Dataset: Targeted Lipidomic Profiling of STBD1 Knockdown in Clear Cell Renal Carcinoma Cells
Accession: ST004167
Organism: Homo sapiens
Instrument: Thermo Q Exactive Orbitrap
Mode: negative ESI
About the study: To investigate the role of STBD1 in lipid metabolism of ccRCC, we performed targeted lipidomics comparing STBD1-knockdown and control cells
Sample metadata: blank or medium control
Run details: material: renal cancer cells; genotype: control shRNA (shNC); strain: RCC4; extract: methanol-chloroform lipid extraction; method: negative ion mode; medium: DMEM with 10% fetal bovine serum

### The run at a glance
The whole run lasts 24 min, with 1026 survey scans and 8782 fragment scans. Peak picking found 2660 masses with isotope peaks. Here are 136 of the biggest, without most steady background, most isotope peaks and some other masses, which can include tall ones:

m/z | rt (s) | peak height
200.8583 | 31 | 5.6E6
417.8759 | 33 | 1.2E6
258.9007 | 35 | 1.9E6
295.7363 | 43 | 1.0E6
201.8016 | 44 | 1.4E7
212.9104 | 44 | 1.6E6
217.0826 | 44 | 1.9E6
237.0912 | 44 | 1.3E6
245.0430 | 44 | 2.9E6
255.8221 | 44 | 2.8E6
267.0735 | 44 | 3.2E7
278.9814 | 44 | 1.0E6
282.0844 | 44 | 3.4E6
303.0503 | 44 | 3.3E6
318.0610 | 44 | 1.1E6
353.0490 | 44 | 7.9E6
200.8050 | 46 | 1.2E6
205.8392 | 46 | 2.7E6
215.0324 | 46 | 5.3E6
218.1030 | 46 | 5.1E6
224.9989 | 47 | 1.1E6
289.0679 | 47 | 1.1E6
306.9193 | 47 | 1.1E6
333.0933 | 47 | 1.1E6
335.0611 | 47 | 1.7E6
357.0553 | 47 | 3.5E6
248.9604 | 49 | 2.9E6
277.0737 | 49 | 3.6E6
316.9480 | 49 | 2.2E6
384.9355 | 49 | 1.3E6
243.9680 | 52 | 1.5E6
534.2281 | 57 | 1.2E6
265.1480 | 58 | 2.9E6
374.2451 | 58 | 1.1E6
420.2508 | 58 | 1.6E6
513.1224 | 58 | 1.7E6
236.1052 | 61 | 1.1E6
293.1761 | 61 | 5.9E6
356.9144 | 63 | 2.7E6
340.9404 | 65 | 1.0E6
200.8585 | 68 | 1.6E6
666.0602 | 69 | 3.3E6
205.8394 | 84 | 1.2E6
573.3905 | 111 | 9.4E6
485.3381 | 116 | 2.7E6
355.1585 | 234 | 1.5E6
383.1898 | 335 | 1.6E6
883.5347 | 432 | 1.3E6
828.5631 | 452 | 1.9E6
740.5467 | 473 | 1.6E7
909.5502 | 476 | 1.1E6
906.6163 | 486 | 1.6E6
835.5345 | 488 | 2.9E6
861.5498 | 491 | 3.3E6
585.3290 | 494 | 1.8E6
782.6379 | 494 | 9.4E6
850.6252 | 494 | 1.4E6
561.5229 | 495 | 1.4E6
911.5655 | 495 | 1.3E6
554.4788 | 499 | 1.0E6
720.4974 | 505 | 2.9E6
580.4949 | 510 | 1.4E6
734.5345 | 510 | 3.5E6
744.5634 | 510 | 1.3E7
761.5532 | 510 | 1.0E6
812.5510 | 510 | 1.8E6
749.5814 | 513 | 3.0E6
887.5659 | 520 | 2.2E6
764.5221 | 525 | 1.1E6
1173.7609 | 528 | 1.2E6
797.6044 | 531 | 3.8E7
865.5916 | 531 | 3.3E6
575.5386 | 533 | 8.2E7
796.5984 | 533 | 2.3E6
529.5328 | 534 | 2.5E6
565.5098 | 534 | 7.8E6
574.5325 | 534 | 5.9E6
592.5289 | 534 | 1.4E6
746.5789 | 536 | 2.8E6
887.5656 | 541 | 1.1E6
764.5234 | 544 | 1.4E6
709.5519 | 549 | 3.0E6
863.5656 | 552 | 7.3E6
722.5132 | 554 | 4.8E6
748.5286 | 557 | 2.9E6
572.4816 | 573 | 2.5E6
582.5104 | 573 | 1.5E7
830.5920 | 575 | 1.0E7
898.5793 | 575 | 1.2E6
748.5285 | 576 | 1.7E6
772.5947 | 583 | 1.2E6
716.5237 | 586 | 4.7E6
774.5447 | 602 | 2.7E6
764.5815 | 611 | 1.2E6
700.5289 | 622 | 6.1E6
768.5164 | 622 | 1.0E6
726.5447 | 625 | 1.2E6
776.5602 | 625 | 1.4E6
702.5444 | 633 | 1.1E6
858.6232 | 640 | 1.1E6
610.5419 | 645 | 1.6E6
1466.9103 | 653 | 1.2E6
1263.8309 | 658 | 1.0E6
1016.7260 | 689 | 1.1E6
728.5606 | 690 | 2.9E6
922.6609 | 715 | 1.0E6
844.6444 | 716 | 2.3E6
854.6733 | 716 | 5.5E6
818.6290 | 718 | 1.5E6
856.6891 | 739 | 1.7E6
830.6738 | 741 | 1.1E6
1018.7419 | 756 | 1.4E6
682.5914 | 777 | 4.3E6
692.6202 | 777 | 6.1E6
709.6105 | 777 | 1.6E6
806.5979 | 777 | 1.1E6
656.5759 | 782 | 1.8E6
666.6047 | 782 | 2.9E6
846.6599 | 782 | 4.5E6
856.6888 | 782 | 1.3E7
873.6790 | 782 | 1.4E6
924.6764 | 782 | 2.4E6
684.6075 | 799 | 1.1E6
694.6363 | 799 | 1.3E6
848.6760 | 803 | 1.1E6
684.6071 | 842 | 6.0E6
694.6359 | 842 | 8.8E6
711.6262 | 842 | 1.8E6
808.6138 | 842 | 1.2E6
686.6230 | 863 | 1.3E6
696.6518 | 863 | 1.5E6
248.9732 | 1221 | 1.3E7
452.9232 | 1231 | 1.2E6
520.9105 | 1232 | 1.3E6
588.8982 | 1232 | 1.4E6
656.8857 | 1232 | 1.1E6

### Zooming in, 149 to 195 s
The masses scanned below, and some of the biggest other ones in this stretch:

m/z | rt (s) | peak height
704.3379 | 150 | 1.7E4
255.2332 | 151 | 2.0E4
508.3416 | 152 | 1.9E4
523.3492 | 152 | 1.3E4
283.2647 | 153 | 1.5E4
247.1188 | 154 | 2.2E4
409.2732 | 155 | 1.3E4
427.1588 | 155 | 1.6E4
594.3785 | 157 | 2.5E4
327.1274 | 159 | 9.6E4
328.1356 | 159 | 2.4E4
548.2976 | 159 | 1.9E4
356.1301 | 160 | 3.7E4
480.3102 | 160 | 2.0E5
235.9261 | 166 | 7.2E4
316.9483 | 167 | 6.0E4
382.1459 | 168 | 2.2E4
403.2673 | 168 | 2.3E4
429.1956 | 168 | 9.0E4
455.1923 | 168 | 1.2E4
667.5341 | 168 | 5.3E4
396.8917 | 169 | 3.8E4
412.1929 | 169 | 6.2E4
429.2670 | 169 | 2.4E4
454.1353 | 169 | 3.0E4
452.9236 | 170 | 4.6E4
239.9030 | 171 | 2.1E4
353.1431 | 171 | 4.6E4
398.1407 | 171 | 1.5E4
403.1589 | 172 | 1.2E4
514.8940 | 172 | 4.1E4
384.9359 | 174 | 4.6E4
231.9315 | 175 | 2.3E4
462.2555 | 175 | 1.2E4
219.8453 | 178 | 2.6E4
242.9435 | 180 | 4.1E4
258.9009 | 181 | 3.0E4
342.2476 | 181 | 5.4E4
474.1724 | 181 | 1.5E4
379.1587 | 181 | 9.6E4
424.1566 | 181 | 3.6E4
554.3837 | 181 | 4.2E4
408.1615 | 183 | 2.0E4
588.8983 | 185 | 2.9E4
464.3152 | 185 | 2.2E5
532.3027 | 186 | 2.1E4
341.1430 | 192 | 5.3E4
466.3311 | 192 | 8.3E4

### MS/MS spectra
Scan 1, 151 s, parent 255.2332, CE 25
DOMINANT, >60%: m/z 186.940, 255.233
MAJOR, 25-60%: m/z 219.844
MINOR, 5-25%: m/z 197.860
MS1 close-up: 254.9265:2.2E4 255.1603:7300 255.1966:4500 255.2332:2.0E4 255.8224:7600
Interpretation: Ion formula probably C16H31O2-. The spectrum may be mixed.

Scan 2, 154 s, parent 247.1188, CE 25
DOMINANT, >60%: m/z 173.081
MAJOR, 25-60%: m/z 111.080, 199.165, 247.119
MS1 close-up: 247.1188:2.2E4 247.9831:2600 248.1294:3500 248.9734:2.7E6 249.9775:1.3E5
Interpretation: Ion formula probably C11H19O6-.

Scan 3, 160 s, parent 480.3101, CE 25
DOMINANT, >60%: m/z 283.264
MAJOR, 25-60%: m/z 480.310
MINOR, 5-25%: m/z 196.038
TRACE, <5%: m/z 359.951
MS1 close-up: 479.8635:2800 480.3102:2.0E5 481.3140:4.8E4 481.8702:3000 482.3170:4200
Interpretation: Likely the lipid LPE 18:0 (C23H48NO7P, [M-H]-). (p = 0.77).
Peak assignments: m/z 480.310 C23H47NO7P- (precursor); m/z 283.264 C18H35O2-; m/z 196.038 C5H11NO5P-

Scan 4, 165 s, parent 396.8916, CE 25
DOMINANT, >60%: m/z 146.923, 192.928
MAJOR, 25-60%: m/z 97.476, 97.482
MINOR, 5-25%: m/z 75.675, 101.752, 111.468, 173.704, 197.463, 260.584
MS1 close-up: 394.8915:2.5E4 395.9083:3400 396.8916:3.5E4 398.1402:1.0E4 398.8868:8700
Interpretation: Likely inorganic or metal-containing ion. A better scan would help confirm this. (p = 0.78)

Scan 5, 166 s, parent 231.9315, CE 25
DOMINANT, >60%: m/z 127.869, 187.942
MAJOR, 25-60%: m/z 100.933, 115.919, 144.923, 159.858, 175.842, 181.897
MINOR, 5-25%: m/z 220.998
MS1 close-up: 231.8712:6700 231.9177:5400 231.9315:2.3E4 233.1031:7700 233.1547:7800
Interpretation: Likely inorganic or metal-containing ion. (p = 0.80)

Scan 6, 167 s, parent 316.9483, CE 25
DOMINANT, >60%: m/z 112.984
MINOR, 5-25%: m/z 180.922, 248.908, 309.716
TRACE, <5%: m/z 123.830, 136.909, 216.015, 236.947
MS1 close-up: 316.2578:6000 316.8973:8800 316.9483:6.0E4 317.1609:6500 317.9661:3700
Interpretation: Likely inorganic or metal-containing ion. (p = 0.80)

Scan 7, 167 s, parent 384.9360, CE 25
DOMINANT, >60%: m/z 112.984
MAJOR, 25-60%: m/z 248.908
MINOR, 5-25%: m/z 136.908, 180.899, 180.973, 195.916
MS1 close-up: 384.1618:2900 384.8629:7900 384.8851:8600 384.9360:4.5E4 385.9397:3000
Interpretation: Likely salt cluster ion: C6O6F9Na2-. (p = 0.94)

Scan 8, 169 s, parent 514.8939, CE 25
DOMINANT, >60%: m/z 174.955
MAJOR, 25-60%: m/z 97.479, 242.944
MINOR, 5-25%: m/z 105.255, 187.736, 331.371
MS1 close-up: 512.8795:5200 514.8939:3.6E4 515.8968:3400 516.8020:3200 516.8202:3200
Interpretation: Likely inorganic or metal-containing ion. A better scan would help confirm this. (p = 0.78)

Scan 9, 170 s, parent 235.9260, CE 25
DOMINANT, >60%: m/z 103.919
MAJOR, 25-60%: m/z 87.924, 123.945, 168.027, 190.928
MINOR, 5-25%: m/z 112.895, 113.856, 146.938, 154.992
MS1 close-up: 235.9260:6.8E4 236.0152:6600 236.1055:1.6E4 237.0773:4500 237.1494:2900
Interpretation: Likely inorganic or metal-containing ion. (p = 0.80)

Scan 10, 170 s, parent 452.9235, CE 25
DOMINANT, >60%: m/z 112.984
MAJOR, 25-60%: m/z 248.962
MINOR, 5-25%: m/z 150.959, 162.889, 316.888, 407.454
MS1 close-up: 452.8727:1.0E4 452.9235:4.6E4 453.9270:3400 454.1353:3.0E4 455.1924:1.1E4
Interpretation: Likely inorganic or metal-containing ion. (p = 0.80)

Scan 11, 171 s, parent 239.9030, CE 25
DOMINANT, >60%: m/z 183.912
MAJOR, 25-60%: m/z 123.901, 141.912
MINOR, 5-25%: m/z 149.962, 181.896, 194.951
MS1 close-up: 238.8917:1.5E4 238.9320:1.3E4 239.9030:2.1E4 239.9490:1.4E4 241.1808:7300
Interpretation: Likely inorganic or metal-containing ion. (p = 0.80)

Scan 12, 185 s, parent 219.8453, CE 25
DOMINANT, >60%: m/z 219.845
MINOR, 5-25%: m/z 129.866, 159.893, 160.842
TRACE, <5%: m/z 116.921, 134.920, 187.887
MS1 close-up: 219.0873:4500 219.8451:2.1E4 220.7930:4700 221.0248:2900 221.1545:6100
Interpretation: Likely inorganic or metal-containing ion. (p = 0.80)

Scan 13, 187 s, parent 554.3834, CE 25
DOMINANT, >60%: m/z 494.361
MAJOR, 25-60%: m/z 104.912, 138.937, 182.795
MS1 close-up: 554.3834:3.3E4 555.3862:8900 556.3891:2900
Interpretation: Ion formula probably C27H57NO8P-. (p = 0.72).
Peak assignments: m/z 494.361 C25H53NO6P-

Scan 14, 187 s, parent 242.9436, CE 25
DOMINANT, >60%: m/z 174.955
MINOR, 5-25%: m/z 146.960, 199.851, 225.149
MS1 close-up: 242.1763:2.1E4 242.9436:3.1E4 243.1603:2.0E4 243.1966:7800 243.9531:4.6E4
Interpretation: Likely inorganic or metal-containing ion. A better scan would help confirm this. (p = 0.78) The spectrum may be mixed.

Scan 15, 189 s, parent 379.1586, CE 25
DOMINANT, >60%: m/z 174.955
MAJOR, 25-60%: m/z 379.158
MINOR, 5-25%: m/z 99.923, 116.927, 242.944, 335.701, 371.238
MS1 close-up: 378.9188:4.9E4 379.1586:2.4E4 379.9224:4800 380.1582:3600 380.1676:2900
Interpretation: Formula candidates: C12H33N2O5P2S-, score 0.22. The spectrum may be mixed.

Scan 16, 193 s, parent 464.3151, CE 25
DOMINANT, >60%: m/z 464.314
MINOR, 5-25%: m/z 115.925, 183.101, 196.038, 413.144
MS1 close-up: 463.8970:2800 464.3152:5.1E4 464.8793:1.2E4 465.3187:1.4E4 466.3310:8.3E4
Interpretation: Ion formula C23H47NO6P-; adduct and structure open. A better scan would help confirm this.

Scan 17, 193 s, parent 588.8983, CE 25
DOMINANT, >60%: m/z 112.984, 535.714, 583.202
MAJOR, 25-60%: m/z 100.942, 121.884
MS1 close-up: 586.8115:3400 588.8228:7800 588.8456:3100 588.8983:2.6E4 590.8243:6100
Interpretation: Likely inorganic or metal-containing ion. (p = 0.65)

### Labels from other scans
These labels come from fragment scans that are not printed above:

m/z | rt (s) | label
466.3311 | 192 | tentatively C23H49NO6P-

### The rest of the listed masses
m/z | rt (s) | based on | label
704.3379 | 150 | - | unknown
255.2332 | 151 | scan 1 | tentatively C16H31O2- (the spectrum may be mixed)
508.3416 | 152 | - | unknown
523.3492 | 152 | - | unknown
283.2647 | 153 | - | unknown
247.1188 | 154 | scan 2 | tentatively C11H19O6-
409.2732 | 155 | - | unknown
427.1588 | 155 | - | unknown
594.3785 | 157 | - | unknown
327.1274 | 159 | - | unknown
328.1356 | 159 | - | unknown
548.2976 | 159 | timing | probably [M-H+HCOONa]- of the molecule that gives 480.3102 (likely LPE 18:0)
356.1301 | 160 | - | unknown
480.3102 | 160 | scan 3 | likely LPE 18:0, C23H48NO7P [M-H]-
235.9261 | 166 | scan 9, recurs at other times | probably an inorganic or metal-containing ion (perhaps background, or a peak's tail)
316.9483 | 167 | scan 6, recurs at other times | probably an inorganic or metal-containing ion (perhaps background, or a peak's tail)
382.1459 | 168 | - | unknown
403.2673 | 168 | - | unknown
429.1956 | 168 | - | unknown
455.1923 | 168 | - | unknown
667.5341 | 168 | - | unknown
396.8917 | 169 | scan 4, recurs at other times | probably an inorganic or metal-containing ion (perhaps background, or a peak's tail)
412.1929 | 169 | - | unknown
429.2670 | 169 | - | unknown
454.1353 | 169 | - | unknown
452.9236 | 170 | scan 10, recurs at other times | probably an inorganic or metal-containing ion (perhaps background, or a peak's tail)
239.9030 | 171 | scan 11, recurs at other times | probably an inorganic or metal-containing ion (perhaps background, or a peak's tail)
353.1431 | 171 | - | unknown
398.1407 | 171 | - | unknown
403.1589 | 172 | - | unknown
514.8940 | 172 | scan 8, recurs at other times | probably an inorganic or metal-containing ion (perhaps background, or a peak's tail)
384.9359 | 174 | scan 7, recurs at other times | probably a salt cluster ion (perhaps background, or a peak's tail)
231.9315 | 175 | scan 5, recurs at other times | probably an inorganic or metal-containing ion (perhaps background, or a peak's tail)
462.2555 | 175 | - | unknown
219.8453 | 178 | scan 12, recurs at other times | probably an inorganic or metal-containing ion (perhaps background, or a peak's tail)
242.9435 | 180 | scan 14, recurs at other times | probably an inorganic or metal-containing ion (perhaps background, or a peak's tail)
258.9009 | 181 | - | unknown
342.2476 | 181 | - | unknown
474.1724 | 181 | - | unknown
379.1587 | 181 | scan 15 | unknown
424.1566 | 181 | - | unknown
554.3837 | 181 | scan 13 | tentatively C27H57NO8P-
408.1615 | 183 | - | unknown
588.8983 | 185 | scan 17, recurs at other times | probably an inorganic or metal-containing ion (perhaps background, or a peak's tail)
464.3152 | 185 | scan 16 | probably C23H47NO6P-
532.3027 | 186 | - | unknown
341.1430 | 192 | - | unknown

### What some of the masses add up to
- At 160 s, 2 masses probably come from one molecule, likely LPE 18:0 (C23H48NO7P): 480.3102 [M-H]- and 548.2976 [M-H+HCOONa]-.